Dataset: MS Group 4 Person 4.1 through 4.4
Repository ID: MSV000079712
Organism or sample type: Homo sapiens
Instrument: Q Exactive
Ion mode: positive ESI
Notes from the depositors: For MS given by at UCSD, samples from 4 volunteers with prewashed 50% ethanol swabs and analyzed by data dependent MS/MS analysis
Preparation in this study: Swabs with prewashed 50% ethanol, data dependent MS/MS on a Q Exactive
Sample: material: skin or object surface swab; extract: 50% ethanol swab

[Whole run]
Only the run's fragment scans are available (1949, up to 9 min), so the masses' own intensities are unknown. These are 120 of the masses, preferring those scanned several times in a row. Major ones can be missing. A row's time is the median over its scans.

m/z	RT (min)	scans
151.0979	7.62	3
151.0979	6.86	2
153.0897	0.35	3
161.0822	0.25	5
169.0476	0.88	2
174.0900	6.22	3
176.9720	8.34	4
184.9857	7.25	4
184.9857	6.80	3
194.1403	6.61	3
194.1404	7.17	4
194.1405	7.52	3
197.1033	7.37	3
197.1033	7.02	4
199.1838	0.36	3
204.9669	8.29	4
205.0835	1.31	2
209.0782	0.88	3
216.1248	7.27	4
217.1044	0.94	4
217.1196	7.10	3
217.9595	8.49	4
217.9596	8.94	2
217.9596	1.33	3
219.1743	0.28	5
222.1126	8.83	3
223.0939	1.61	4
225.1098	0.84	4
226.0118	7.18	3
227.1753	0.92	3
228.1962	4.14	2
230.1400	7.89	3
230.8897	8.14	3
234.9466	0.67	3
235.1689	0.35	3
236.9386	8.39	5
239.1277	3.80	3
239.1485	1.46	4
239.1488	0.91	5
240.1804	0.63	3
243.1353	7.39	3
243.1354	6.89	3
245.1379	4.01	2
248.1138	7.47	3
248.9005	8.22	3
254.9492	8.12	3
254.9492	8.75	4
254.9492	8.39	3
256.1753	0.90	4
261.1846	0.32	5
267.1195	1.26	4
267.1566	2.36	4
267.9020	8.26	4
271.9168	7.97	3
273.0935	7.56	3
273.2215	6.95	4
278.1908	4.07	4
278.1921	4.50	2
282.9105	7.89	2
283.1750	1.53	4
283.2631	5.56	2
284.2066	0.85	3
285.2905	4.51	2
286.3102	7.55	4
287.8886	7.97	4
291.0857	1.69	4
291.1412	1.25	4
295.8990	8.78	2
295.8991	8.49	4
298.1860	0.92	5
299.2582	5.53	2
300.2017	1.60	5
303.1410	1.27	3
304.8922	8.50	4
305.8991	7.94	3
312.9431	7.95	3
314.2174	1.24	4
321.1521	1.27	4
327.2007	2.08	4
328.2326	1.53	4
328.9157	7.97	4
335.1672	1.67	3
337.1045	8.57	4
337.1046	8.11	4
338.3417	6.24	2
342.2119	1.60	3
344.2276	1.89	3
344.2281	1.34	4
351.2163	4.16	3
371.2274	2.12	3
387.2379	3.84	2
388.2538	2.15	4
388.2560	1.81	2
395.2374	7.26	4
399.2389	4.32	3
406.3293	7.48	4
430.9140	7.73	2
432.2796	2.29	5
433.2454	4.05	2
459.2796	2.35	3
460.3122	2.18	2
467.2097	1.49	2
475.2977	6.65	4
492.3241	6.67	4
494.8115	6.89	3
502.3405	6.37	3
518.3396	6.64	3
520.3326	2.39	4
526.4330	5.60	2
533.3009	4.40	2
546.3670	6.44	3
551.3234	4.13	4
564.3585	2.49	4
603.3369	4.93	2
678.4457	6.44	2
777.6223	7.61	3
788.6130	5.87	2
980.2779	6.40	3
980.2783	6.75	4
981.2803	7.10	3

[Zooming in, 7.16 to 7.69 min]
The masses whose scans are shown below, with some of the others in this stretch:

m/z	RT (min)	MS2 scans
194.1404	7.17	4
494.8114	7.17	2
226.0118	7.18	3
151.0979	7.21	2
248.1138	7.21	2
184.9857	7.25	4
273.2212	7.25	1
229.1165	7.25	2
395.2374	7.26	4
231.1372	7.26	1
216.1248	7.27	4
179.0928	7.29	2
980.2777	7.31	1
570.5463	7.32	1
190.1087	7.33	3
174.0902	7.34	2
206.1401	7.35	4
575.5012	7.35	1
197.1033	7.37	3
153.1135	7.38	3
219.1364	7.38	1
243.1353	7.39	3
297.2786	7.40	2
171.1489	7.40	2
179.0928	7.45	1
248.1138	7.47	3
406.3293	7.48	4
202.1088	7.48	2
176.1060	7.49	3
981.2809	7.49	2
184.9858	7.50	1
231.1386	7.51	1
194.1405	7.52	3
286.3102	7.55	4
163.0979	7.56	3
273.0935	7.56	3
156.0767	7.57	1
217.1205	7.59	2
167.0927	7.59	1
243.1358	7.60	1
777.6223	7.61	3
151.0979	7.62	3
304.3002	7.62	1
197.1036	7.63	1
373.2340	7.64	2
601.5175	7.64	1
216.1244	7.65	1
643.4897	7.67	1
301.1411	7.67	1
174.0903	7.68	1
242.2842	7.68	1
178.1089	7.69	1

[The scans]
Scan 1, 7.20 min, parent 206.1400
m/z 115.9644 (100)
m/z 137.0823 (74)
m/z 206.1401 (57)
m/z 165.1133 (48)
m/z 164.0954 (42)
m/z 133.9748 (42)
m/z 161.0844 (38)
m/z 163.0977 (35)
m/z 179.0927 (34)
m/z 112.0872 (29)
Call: Best ion formula, uncertain: C10H16N5+.
Peaks: 112.0872 C5H10N3+ (C5H6N2 lost); 137.0823 C6H9N4+ (C4H7N lost); 163.0977 C8H11N4+ (C2H5N lost); 165.1133 C8H13N4+ (C2H3N lost); 206.1401 precursor

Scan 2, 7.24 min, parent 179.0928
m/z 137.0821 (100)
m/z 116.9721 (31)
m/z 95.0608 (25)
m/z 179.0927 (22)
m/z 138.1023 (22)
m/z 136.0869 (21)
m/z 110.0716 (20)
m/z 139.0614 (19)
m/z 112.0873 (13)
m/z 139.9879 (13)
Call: C8H11N4O+; most likely C8H10N4O as [M+H]+. No structure assigned.
Peaks: 95.0608 C5H7N2+ (C3H4N2O lost); 110.0716 C5H8N3+ (C3H3NO lost); 112.0873 C5H10N3+ (C3HNO lost); 136.0869 C7H10N3+ (HNCO lost); 137.0821 C6H9N4+ (C2H2O lost); 139.0614 C5H7N4O+ (C3H4 lost); 179.0927 precursor

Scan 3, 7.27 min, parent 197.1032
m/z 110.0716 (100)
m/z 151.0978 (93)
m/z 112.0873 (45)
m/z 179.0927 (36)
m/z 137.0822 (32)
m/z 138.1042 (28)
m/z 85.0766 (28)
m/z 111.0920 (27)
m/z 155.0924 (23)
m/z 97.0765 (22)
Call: C8H13N4O2+; most likely C8H12N4O2 as [M+H]+. No structure assigned.
Possible structures for C8H12N4O2 [M+H]+ (probability): 2-acetamido-3-(1H-imidazol-5-yl)propanamide, CC(=O)NC(Cc1cnc[nH]1)C(N)=O: 0.09; N-acetyl-2-amino-3-(1H-imidazol-5-yl)propanamide, CC(=O)NC(=O)C(N)Cc1cnc[nH]1: 0.06; CC(=N)NC(Cc1cnc[nH]1)C(=O)O (in silico): 0.03; other: 0.82
Peaks: 85.0766 C4H9N2+ (C4H4N2O2 lost); 97.0765 C5H9N2+ (C3H4N2O2 lost); 110.0716 C5H8N3+ (C3H5NO2 lost); 111.0920 C6H11N2+ (C2H2N2O2 lost); 112.0873 C5H10N3+ (C3H3NO2 lost); 137.0822 C6H9N4+ (C2H4O2 lost); 151.0978 C7H11N4+ (CH2O2 lost); 155.0924 C6H11N4O+ (C2H2O lost); 179.0927 C8H11N4O+ (H2O lost)

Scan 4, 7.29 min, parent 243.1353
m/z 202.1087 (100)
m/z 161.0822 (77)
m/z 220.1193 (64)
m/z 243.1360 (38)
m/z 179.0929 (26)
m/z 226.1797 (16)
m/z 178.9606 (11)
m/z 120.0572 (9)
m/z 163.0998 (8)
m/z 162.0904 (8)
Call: The ion is C12H15N6+. Another ion of the same compound would help confirm this.
Peaks: 161.0822 C8H9N4+ (C4H6N2 lost); 202.1087 C10H12N5+ (C2H3N lost); 243.1360 precursor

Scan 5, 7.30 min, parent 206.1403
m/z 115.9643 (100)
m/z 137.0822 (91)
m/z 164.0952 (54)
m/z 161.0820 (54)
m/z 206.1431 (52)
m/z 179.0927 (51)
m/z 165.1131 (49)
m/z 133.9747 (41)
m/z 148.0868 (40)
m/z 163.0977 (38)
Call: Mass differences fit C2H7N to 161.0820. Fragments with one fitting formula: 148.0868 C8H10N3+.

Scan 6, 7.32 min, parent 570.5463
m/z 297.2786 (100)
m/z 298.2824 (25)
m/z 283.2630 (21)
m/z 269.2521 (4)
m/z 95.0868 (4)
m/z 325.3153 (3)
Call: Best ion formula, uncertain: C35H72NO4+.
Peaks: 283.2630 C18H35O2+; 297.2786 C19H37O2+

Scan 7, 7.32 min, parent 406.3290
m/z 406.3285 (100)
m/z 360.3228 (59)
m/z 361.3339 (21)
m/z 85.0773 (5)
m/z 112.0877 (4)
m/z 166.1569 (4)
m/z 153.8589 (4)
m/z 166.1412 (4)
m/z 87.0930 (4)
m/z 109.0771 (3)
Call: Best ion formula, uncertain: C23H45NNaO3+. A better scan would help confirm this.
Possible structures for C23H45NO3 [M+Na]+ (probability): 11-(dodecanoylamino)undecanoic acid, CCCCCCCCCCCC(=O)NCCCCCCCCCCC(=O)O: 0.06; Serinolamide A, CCCCCCCCCCCCCC=CCCC(=O)N(C)C(CO)COC: 0.03; other: 0.91
Peaks: 166.1569 C9H21NNa+; 360.3228 C22H43NNaO+ (CH2O2 lost); 406.3285 precursor

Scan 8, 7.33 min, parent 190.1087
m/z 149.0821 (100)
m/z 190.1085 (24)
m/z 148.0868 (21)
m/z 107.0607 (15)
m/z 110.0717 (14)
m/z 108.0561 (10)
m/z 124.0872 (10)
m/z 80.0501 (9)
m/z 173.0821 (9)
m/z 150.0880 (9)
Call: The ion is C9H12N5+.
Peaks: 80.0501 C5H6N+ (C4H6N4 lost); 107.0607 C6H7N2+ (C3H5N3 lost); 108.0561 C5H6N3+ (C4H6N2 lost); 110.0717 C5H8N3+ (C4H4N2 lost); 124.0872 C6H10N3+ (C3H2N2 lost); 148.0868 C8H10N3+ (CH2N2 lost); 149.0821 C7H9N4+ (C2H3N lost); 173.0821 C9H9N4+ (NH3 lost); 190.1085 precursor

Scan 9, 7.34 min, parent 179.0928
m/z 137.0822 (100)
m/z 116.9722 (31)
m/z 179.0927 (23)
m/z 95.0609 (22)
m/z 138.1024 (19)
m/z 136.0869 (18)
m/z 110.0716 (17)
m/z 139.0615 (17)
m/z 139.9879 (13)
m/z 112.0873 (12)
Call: C8H11N4O+; most likely C8H10N4O as [M+H]+. No structure assigned.
Peaks: 95.0609 C5H7N2+ (C3H4N2O lost); 110.0716 C5H8N3+ (C3H3NO lost); 112.0873 C5H10N3+ (C3HNO lost); 136.0869 C7H10N3+ (HNCO lost); 137.0822 C6H9N4+ (C2H2O lost); 139.0615 C5H7N4O+ (C3H4 lost); 179.0927 precursor

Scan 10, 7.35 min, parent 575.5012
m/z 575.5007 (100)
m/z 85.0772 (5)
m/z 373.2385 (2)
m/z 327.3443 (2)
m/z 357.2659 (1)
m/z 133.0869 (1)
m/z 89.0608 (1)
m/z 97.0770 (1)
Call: Best ion formula, uncertain: C35H68NaO4+. Another ion of the same compound would help confirm this.

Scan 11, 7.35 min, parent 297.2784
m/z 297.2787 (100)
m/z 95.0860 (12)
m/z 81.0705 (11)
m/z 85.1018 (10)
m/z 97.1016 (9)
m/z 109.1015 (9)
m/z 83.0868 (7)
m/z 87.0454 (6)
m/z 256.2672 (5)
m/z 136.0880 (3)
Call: C19H37O2+; most likely C19H36O2 as [M+H]+. No structure assigned.
Peaks: 81.0705 C6H9+; 85.1018 C6H13+; 95.0860 C7H11+; 97.1016 C7H13+; 109.1015 C8H13+ (C11H24O2 lost); 297.2787 precursor

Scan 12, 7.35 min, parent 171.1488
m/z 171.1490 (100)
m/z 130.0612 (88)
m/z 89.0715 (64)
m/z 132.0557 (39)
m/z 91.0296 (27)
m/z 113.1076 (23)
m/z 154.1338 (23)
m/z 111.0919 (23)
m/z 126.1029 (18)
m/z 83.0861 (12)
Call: Best ion formula, uncertain: C9H19N2O+. This spectrum alone may not be enough to confirm it.

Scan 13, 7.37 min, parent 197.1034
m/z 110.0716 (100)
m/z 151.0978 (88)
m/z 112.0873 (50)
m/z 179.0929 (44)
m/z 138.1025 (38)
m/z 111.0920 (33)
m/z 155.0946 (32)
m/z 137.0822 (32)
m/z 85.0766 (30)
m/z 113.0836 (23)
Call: C8H13N4O2+; most likely C8H12N4O2 as [M+H]+. No structure assigned.
Possible structures for C8H12N4O2 [M+H]+ (probability): 2-acetamido-3-(1H-imidazol-5-yl)propanamide, CC(=O)NC(Cc1cnc[nH]1)C(N)=O: 0.09; N-acetyl-2-amino-3-(1H-imidazol-5-yl)propanamide, CC(=O)NC(=O)C(N)Cc1cnc[nH]1: 0.06; CC(=N)NC(Cc1cnc[nH]1)C(=O)O (in silico): 0.03; other: 0.82
Peaks: 85.0766 C4H9N2+ (C4H4N2O2 lost); 110.0716 C5H8N3+ (C3H5NO2 lost); 111.0920 C6H11N2+ (C2H2N2O2 lost); 112.0873 C5H10N3+ (C3H3NO2 lost); 137.0822 C6H9N4+ (C2H4O2 lost); 138.1025 C7H12N3+ (CHNO2 lost); 151.0978 C7H11N4+ (CH2O2 lost); 179.0929 C8H11N4O+ (H2O lost)

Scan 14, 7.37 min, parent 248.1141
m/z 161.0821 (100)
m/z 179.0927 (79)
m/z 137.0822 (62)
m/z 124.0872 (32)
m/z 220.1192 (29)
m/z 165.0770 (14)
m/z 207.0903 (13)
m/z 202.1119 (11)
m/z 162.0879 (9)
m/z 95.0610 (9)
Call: Mass differences fit CO to 220.1192. Formula candidates: C11H14N5O2+, score 0.83. If right, neutral C11H13N5O2, [M+H]+. Assuming C11H14N5O2+: assigned product ions: 220.1192 C10H14N5O+, 179.0927 C8H11N4O+, 165.0770 C7H9N4O+, 161.0821 C8H9N4+, 137.0822 C6H9N4+, 124.0872 C6H10N3+, 95.0610 C5H7N2+.

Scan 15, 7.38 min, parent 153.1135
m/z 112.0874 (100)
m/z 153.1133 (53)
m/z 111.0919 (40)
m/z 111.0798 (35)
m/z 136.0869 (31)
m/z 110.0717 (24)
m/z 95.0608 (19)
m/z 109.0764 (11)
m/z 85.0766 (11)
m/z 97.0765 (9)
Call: The ion is C7H13N4+.
Peaks: 85.0766 C4H9N2+ (C3H4N2 lost); 95.0608 C5H7N2+ (C2H6N2 lost); 97.0765 C5H9N2+ (C2H4N2 lost); 109.0764 C6H9N2+ (CH4N2 lost); 110.0717 C5H8N3+ (C2H5N lost); 111.0919 C6H11N2+ (CH2N2 lost); 112.0874 C5H10N3+ (C2H3N lost); 136.0869 C7H10N3+ (NH3 lost); 153.1133 precursor

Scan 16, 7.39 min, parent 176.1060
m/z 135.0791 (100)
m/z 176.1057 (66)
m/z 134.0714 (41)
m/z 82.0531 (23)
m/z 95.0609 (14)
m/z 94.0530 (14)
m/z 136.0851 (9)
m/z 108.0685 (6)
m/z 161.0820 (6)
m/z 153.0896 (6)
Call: Fragments with one fitting formula: 134.0714 C7H8N3+.

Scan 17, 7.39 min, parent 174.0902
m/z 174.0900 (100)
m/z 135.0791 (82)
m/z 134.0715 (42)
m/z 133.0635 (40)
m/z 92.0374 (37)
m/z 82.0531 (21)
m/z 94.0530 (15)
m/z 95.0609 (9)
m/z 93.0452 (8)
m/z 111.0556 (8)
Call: Fragments with one fitting formula: 134.0715 C7H8N3+.

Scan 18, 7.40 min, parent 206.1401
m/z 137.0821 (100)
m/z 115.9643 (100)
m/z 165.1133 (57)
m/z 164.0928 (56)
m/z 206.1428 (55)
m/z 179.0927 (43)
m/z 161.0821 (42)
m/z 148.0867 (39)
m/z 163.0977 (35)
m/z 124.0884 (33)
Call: Mass differences fit C3H6 to 164.0928, C2H7N to 161.0821. Fragments with one fitting formula: 148.0867 C8H10N3+.

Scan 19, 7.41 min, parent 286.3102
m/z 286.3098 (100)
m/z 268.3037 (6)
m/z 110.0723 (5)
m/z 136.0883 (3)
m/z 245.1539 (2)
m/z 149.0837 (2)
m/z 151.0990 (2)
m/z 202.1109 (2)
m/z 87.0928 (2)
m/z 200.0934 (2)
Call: Best ion formula, uncertain: C18H40NO+. A better scan would help confirm this.

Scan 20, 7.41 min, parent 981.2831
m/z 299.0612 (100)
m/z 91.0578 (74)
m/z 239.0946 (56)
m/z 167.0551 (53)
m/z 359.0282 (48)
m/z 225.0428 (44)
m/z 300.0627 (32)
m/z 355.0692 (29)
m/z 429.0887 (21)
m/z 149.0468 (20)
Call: Likely siloxane background ion.

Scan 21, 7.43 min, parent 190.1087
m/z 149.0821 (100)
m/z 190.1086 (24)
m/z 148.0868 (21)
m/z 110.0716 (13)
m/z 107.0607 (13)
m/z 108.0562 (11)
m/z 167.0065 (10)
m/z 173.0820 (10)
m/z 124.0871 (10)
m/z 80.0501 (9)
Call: The ion is C9H12N5+.
Peaks: 80.0501 C5H6N+ (C4H6N4 lost); 107.0607 C6H7N2+ (C3H5N3 lost); 108.0562 C5H6N3+ (C4H6N2 lost); 110.0716 C5H8N3+ (C4H4N2 lost); 124.0871 C6H10N3+ (C3H2N2 lost); 148.0868 C8H10N3+ (CH2N2 lost); 149.0821 C7H9N4+ (C2H3N lost); 173.0820 C9H9N4+ (NH3 lost); 190.1086 precursor

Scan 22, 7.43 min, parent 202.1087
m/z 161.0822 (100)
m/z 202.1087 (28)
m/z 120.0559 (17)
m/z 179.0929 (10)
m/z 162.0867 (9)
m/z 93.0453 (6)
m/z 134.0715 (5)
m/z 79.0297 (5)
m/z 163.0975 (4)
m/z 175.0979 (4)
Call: The ion is C10H12N5+.
Peaks: 79.0297 C4H3N2+ (C6H9N3 lost); 93.0453 C5H5N2+ (C5H7N3 lost); 120.0559 C6H6N3+ (C4H6N2 lost); 134.0715 C7H8N3+ (C3H4N2 lost); 161.0822 C8H9N4+ (C2H3N lost); 163.0975 C8H11N4+ (C2HN lost); 175.0979 C9H11N4+ (HCN lost); 202.1087 precursor

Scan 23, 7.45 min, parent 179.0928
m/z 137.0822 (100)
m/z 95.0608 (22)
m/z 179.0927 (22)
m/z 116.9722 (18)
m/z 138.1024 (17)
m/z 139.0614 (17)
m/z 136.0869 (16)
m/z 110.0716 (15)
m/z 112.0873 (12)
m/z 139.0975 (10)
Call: C8H11N4O+; most likely C8H10N4O as [M+H]+. No structure assigned.
Peaks: 95.0608 C5H7N2+ (C3H4N2O lost); 110.0716 C5H8N3+ (C3H3NO lost); 112.0873 C5H10N3+ (C3HNO lost); 136.0869 C7H10N3+ (HNCO lost); 137.0822 C6H9N4+ (C2H2O lost); 139.0614 C5H7N4O+ (C3H4 lost); 179.0927 precursor

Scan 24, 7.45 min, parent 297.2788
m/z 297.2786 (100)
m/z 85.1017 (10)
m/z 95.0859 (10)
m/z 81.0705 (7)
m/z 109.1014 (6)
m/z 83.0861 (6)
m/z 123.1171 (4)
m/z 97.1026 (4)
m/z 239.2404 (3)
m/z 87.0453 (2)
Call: C19H37O2+; most likely C19H36O2 as [M+H]+. No structure assigned.
Peaks: 81.0705 C6H9+; 83.0861 C6H11+; 85.1017 C6H13+; 95.0859 C7H11+; 109.1014 C8H13+ (C11H24O2 lost); 123.1171 C9H15+ (C10H22O2 lost); 297.2786 precursor

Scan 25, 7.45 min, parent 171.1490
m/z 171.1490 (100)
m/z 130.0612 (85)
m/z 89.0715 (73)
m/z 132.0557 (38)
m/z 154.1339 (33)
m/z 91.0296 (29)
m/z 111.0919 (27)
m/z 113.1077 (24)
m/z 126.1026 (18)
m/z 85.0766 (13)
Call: Best ion formula, uncertain: C9H19N2O+. This spectrum alone may not be enough to confirm it.

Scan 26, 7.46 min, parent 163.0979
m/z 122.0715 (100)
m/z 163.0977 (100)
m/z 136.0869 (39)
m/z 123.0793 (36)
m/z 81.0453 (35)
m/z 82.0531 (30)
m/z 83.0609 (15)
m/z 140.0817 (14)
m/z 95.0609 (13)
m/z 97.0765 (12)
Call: The ion is C8H11N4+.
Peaks: 81.0453 C4H5N2+ (C4H6N2 lost); 83.0609 C4H7N2+ (C4H4N2 lost); 95.0609 C5H7N2+ (C3H4N2 lost); 97.0765 C5H9N2+ (C3H2N2 lost); 122.0715 C6H8N3+ (C2H3N lost); 123.0793 C6H9N3+•; 136.0869 C7H10N3+ (HCN lost); 163.0977 precursor

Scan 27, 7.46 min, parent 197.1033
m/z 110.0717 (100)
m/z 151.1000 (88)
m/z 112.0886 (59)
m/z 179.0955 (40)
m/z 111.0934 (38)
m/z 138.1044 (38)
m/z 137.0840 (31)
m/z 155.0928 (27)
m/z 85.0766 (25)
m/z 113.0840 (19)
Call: C8H13N4O2+; most likely C8H12N4O2 as [M+H]+. No structure assigned.

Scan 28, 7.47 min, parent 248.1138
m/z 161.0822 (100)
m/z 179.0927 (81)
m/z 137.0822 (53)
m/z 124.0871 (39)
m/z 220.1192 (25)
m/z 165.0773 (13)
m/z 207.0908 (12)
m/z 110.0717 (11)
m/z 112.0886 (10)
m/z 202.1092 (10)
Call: Mass differences fit CO to 220.1192.

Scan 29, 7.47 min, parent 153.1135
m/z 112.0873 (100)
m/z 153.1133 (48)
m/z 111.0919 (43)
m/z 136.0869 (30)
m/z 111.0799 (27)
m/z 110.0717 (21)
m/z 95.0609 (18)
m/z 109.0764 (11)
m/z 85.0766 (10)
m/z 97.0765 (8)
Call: The ion is C7H13N4+.
Peaks: 85.0766 C4H9N2+ (C3H4N2 lost); 95.0609 C5H7N2+ (C2H6N2 lost); 97.0765 C5H9N2+ (C2H4N2 lost); 109.0764 C6H9N2+ (CH4N2 lost); 110.0717 C5H8N3+ (C2H5N lost); 111.0919 C6H11N2+ (CH2N2 lost); 112.0873 C5H10N3+ (C2H3N lost); 136.0869 C7H10N3+ (NH3 lost); 153.1133 precursor

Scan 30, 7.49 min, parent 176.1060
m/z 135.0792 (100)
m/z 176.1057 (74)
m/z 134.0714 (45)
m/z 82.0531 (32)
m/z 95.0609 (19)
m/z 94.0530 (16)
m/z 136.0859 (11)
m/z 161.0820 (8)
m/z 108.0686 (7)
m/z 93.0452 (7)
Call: Fragments with one fitting formula: 134.0714 C7H8N3+.

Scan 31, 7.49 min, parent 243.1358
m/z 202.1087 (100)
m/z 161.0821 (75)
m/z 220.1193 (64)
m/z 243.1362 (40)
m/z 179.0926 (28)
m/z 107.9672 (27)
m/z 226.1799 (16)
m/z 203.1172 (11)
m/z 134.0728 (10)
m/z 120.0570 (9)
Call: The ion is C12H15N6+. Another ion of the same compound would help confirm this.
Peaks: 161.0821 C8H9N4+ (C4H6N2 lost); 202.1087 C10H12N5+ (C2H3N lost); 203.1172 C10H13N5+•; 243.1362 precursor

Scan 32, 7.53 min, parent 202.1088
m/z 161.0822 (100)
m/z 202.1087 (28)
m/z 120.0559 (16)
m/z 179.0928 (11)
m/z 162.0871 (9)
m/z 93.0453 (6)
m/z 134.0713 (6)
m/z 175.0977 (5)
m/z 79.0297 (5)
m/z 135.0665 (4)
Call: The ion is C10H12N5+.
Peaks: 79.0297 C4H3N2+ (C6H9N3 lost); 93.0453 C5H5N2+ (C5H7N3 lost); 120.0559 C6H6N3+ (C4H6N2 lost); 134.0713 C7H8N3+ (C3H4N2 lost); 135.0665 C6H7N4+ (C4H5N lost); 161.0822 C8H9N4+ (C2H3N lost); 175.0977 C9H11N4+ (HCN lost); 202.1087 precursor

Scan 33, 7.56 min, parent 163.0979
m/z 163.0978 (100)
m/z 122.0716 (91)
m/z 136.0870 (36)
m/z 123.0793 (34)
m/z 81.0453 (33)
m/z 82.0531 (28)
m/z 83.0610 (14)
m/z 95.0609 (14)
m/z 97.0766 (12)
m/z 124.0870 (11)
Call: The ion is C8H11N4+.
Peaks: 81.0453 C4H5N2+ (C4H6N2 lost); 83.0610 C4H7N2+ (C4H4N2 lost); 95.0609 C5H7N2+ (C3H4N2 lost); 97.0766 C5H9N2+ (C3H2N2 lost); 122.0716 C6H8N3+ (C2H3N lost); 123.0793 C6H9N3+•; 124.0870 C6H10N3+ (C2HN lost); 136.0870 C7H10N3+ (HCN lost); 163.0978 precursor

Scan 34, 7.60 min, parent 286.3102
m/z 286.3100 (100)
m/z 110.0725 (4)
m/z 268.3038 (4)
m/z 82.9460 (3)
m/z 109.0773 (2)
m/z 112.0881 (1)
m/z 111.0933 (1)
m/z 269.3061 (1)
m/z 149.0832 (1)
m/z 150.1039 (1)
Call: Best ion formula, uncertain: C18H40NO+.

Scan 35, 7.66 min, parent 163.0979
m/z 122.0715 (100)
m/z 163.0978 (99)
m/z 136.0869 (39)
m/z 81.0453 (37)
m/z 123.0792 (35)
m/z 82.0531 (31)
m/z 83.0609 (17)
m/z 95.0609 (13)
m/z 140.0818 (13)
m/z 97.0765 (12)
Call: The ion is C8H11N4+.
Peaks: 81.0453 C4H5N2+ (C4H6N2 lost); 83.0609 C4H7N2+ (C4H4N2 lost); 95.0609 C5H7N2+ (C3H4N2 lost); 97.0765 C5H9N2+ (C3H2N2 lost); 122.0715 C6H8N3+ (C2H3N lost); 123.0792 C6H9N3+•; 136.0869 C7H10N3+ (HCN lost); 163.0978 precursor

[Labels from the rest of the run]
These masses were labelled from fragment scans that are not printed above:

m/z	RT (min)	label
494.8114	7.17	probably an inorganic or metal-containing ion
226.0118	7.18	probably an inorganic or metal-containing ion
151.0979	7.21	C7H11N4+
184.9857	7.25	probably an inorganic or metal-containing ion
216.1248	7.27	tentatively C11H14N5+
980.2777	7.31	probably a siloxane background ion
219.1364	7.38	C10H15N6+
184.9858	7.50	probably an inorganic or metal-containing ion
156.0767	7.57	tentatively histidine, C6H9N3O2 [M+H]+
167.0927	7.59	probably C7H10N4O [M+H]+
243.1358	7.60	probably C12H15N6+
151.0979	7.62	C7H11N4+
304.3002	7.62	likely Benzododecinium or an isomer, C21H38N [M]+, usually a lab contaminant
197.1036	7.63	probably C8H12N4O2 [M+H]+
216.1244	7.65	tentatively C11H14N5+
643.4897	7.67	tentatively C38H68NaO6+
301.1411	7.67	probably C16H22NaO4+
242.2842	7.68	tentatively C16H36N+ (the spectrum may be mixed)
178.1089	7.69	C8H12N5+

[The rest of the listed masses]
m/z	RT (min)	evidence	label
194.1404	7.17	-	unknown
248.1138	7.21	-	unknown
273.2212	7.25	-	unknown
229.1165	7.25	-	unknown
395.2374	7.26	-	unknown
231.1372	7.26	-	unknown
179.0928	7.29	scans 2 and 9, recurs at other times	probably C8H10N4O [M+H]+ (perhaps background, or a peak's tail)
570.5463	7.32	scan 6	tentatively C35H72NO4+
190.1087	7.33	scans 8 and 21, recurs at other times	C9H12N5+ (perhaps background, or a peak's tail)
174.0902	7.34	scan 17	unknown
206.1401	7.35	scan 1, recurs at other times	tentatively C10H16N5+ (perhaps background, or a peak's tail)
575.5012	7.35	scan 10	tentatively C35H68NaO4+
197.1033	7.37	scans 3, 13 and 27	probably C8H12N4O2 [M+H]+
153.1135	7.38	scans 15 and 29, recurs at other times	C7H13N4+ (perhaps background, or a peak's tail)
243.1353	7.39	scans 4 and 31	probably C12H15N6+
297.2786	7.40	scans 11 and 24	probably C19H36O2 [M+H]+
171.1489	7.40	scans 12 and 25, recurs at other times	tentatively C9H19N2O+ (perhaps background, or a peak's tail)
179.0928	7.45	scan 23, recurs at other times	probably C8H10N4O [M+H]+ (perhaps background, or a peak's tail)
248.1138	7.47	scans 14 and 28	unknown
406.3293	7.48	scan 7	tentatively C23H45NNaO3+
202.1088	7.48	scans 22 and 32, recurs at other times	C10H12N5+ (perhaps background, or a peak's tail)
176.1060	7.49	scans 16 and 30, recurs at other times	unknown (perhaps background, or a peak's tail)
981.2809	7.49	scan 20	probably a siloxane background ion
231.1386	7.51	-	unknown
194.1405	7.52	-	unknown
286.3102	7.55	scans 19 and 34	tentatively C18H40NO+
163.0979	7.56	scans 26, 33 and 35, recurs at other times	C8H11N4+ (perhaps background, or a peak's tail)
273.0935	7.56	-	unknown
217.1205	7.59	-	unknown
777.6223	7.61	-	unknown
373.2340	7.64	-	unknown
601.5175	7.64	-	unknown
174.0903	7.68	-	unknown